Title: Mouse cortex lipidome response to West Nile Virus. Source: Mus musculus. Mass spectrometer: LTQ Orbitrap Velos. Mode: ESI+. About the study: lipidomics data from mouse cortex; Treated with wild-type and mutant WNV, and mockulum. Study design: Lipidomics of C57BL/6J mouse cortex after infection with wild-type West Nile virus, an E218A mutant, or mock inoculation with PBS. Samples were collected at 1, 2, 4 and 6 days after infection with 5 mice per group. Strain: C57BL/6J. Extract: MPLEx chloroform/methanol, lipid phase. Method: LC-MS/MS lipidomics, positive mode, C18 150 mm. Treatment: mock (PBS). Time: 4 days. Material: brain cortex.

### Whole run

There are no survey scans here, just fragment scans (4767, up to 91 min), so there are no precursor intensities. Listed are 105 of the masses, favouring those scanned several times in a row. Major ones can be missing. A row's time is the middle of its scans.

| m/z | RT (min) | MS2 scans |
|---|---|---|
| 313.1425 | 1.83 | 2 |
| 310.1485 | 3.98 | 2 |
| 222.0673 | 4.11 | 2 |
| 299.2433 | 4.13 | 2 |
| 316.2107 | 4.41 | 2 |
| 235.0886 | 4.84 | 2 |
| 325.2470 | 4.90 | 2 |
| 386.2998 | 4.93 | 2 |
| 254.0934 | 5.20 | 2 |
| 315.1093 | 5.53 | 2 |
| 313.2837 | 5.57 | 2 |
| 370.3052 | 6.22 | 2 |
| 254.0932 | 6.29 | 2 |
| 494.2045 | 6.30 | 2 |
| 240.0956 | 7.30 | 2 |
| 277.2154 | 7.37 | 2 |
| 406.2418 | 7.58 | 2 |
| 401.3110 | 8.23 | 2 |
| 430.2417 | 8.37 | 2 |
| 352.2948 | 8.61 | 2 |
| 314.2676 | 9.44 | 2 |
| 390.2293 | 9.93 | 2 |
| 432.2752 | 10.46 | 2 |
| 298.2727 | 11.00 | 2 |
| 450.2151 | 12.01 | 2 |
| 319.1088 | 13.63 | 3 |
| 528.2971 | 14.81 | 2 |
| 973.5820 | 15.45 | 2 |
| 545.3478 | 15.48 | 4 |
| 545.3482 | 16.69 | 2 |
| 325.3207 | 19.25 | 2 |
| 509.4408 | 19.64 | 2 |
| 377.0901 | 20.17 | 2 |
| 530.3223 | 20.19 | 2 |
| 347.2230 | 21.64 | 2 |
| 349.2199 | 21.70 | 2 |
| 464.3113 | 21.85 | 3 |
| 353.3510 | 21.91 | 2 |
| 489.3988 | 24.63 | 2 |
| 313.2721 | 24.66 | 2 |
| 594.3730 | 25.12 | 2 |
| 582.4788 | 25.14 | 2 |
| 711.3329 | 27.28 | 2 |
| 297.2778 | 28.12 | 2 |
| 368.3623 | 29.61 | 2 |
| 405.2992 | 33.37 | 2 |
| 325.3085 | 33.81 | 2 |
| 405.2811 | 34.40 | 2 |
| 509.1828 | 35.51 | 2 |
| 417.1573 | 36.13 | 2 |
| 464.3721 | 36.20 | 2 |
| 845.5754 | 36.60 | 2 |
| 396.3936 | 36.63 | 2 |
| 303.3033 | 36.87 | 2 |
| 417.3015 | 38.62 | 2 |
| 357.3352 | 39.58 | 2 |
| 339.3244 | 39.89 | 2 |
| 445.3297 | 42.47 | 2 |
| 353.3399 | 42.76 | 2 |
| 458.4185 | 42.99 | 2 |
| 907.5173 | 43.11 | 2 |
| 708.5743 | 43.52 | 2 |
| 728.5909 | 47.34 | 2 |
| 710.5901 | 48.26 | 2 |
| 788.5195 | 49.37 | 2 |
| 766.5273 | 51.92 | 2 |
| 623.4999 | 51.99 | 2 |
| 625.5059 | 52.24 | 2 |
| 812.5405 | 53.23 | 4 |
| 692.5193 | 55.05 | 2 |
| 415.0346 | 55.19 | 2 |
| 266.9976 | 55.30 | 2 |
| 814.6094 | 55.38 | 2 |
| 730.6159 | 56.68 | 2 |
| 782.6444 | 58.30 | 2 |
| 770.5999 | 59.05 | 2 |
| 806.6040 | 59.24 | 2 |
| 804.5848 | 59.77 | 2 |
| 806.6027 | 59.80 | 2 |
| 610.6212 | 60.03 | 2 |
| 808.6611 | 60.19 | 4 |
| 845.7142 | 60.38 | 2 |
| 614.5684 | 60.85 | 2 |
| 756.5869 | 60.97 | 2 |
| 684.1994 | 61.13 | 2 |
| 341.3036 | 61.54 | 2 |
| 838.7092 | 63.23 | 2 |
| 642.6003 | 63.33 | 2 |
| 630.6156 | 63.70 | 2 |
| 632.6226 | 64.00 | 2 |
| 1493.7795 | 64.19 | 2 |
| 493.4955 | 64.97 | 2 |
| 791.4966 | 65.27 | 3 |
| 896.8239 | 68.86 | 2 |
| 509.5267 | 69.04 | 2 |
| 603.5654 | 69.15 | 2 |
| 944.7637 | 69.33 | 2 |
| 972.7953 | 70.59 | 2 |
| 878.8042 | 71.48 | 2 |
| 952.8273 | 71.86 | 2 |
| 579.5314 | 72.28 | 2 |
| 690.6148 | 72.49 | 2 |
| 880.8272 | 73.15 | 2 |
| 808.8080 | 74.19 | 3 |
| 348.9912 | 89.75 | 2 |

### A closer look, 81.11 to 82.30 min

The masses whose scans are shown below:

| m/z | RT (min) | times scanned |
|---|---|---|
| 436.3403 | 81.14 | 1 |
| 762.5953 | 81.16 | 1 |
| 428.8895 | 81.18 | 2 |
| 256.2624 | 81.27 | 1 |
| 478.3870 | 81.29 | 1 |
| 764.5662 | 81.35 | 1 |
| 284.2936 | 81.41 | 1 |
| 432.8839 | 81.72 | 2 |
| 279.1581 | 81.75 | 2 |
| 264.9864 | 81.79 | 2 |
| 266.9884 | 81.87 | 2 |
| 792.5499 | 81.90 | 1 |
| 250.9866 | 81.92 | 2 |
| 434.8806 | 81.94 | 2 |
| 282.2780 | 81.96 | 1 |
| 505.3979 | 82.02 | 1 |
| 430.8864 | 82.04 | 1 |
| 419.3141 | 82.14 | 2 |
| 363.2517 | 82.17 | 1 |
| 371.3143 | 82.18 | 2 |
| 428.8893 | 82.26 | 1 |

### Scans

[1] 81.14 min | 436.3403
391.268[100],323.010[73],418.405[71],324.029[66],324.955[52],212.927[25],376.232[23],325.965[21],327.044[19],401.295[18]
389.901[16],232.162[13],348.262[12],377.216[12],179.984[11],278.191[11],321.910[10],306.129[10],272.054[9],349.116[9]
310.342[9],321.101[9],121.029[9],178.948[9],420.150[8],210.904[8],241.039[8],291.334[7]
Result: Best ion formula, uncertain: C26H46NO4+. Much of the strong signal is not assigned to this ion.

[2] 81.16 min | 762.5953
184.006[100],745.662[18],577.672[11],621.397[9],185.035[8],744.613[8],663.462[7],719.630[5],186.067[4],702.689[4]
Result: Best ion formula, uncertain: C42H85NO8P+. A better scan would help confirm this.

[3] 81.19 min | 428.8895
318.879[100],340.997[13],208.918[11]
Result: Likely Tris(1,3-dichloro-2-propyl) phosphate, O=P(OC(CCl)CCl)(OC(CCl)CCl)OC(CCl)CCl (C9H15Cl6O4P, [M+H]+). Class: Organic phosphoric acids and derivatives. A better scan would help confirm this.
Structure candidates for C9H15Cl6O4P [M+H]+, most likely first:
  75% Tris(1,3-dichloro-2-propyl) phosphate, O=P(OC(CCl)CCl)(OC(CCl)CCl)OC(CCl)CCl
  25% other

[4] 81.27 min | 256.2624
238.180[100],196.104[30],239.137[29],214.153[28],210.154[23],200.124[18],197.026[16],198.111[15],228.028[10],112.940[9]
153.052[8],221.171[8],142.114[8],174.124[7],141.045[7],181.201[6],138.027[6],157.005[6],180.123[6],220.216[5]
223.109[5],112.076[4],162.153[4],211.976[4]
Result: Best ion formula, uncertain: C16H34NO+.

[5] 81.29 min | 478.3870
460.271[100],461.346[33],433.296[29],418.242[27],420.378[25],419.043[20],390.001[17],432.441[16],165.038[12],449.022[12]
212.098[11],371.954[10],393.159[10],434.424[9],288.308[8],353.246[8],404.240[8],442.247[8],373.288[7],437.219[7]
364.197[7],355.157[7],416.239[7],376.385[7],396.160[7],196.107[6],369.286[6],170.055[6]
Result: Best ion formula, uncertain: C29H52NO4+.

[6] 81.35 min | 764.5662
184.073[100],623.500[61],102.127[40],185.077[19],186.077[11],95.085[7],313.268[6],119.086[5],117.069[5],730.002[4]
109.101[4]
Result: Low-mass fragments fit 119.086 C9H11+, 102.127 C6H16N+, 95.085 C7H11+.

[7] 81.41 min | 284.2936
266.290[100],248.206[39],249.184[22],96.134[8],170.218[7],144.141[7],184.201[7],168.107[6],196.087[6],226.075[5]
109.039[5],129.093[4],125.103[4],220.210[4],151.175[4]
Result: Best ion formula, uncertain: C18H38NO+.

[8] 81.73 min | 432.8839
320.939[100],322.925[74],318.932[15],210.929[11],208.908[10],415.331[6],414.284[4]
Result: Reads as inorganic or metal-containing ion. A better scan would help confirm this.

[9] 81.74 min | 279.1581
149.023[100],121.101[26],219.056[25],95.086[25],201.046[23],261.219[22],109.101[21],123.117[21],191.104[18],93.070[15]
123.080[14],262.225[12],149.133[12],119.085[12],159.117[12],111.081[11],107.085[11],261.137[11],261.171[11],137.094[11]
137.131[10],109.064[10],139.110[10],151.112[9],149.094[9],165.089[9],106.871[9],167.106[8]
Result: Likely formula C16H22O4 ([M+H]+, ion C16H23O4+).
Structure candidates for C16H22O4 [M+H]+, most likely first:
  7% Dibutyl phthalate, CCCCOC(=O)c1ccccc1C(=O)OCCCC
  3% Octyl hydrogen phthalate, CCCCCCCCOC(=O)c1ccccc1C(=O)O
  90% other
Peak formulas, by exact mass:
  167.106: C10H15O2+
  159.117: C12H15+
  151.112: C10H15O+
  149.133: C11H17+
  149.023: C8H5O3+
  137.131: C10H17+
  123.117: C9H15+
  123.080: C8H11O+
  121.101: C9H13+
  119.085: C9H11+
  109.101: C8H13+
  109.064: C7H9O+
  107.085: C8H11+
  95.086: C7H11+
  93.070: C7H9+

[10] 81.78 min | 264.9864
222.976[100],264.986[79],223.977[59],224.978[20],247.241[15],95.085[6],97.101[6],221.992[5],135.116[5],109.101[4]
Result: Neutral losses: C2H2O to 222.976.

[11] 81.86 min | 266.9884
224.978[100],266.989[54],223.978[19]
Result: Reads as inorganic or metal-containing ion.

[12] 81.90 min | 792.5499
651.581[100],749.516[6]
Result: Ion formula C45H79NO8P+; adduct and structure open. A better scan would help confirm this.

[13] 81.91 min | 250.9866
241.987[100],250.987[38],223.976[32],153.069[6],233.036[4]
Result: Reads as inorganic or metal-containing ion.

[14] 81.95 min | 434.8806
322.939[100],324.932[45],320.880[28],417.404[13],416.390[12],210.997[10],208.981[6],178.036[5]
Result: Reads as inorganic or metal-containing ion. A better scan would help confirm this.

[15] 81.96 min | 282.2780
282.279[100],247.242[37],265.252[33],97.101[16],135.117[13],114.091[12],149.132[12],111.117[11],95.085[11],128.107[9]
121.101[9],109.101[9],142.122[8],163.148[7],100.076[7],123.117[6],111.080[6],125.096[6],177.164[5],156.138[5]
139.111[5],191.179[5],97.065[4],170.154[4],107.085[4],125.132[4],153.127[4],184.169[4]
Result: A weak lead: FA 18:1 amide, C18H35NO, [M+H]+.
Peak formulas, by exact mass:
  282.279: precursor
  265.252: C18H33O+
  247.242: C18H31+
  184.169: C11H22NO+
  170.154: C10H20NO+
  156.138: C9H18NO+
  153.127: C10H17O+
  149.132: C11H17+
  142.122: C8H16NO+
  139.111: C9H15O+
  135.117: C10H15+
  128.107: C7H14NO+
  125.132: C9H17+
  125.096: C8H13O+
  123.117: C9H15+
  121.101: C9H13+
  114.091: C6H12NO+
  111.117: C8H15+
  111.080: C7H11O+
  109.101: C8H13+
  107.085: C8H11+
  100.076: C5H10NO+
  97.101: C7H13+
  97.065: C6H9O+
  95.085: C7H11+

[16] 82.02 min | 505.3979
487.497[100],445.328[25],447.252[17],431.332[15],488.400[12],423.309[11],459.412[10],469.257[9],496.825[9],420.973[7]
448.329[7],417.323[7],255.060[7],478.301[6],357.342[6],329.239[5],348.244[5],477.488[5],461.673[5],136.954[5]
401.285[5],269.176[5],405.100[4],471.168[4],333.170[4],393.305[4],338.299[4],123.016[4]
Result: Best ion formula, uncertain: C30H53N2O4+. A better scan would help confirm this. Much of the strong signal is not assigned to this ion.

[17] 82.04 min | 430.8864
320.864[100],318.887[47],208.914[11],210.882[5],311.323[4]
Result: Reads as inorganic or metal-containing ion. A better scan would help confirm this.

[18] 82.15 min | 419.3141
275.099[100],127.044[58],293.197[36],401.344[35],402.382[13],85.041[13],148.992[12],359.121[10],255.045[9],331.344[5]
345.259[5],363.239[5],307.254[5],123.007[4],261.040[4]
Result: Best ion formula, uncertain: C26H43O4+. A better scan would help confirm this. Much of the strong signal is not assigned to this ion.

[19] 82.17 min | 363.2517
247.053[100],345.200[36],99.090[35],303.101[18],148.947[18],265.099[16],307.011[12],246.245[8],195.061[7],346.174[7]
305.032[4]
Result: Best ion formula, uncertain: C22H35O4+. A better scan would help confirm this. Much of the strong signal is not assigned to this ion.

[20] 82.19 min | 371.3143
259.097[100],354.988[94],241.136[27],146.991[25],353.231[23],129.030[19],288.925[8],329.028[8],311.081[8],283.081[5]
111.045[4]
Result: Ion formula C22H43O4+; adduct and structure open. A better scan would help confirm this. Much of the strong signal is not assigned to this ion.

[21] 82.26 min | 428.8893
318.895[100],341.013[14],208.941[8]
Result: Reads as inorganic or metal-containing ion.

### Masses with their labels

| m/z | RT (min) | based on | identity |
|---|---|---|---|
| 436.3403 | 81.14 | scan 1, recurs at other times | tentatively C26H46NO4+ (the spectrum may be mixed) (perhaps background, or a peak's tail) |
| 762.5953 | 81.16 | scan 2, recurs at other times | tentatively C42H85NO8P+ (perhaps background, or a peak's tail) |
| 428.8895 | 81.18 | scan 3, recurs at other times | likely Tris(1,3-dichloro-2-propyl) phosphate, C9H15Cl6O4P [M+H]+, usually a lab contaminant (perhaps background, or a peak's tail) |
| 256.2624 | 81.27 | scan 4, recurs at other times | tentatively C16H34NO+ (perhaps background, or a peak's tail) |
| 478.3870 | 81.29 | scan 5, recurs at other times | tentatively C29H52NO4+ (perhaps background, or a peak's tail) |
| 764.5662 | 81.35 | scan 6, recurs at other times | no label (perhaps background, or a peak's tail) |
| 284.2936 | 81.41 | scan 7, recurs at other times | tentatively C18H38NO+ (perhaps background, or a peak's tail) |
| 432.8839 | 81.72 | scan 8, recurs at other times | probably an inorganic or metal-containing ion (perhaps background, or a peak's tail) |
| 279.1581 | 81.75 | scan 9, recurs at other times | probably C16H22O4 [M+H]+ (perhaps background, or a peak's tail) |
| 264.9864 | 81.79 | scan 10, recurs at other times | no label (perhaps background, or a peak's tail) |
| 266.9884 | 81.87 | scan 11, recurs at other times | probably an inorganic or metal-containing ion (perhaps background, or a peak's tail) |
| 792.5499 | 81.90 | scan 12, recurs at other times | probably C45H79NO8P+ (perhaps background, or a peak's tail) |
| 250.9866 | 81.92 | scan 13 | probably an inorganic or metal-containing ion |
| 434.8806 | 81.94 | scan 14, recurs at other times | probably an inorganic or metal-containing ion (perhaps background, or a peak's tail) |
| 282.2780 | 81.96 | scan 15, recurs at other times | tentatively FA 18:1 amide, C18H35NO [M+H]+, usually a lab contaminant (perhaps background, or a peak's tail) |
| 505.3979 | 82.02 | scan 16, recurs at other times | tentatively C30H53N2O4+ (the spectrum may be mixed) (perhaps background, or a peak's tail) |
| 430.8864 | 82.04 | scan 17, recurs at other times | probably an inorganic or metal-containing ion (perhaps background, or a peak's tail) |
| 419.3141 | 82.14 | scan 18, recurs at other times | tentatively C26H43O4+ (the spectrum may be mixed) (perhaps background, or a peak's tail) |
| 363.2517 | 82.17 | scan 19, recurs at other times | tentatively C22H35O4+ (the spectrum may be mixed) (perhaps background, or a peak's tail) |
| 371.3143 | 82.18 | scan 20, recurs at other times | probably C22H43O4+ (the spectrum may be mixed) (perhaps background, or a peak's tail) |
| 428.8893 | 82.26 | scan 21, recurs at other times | probably an inorganic or metal-containing ion (perhaps background, or a peak's tail) |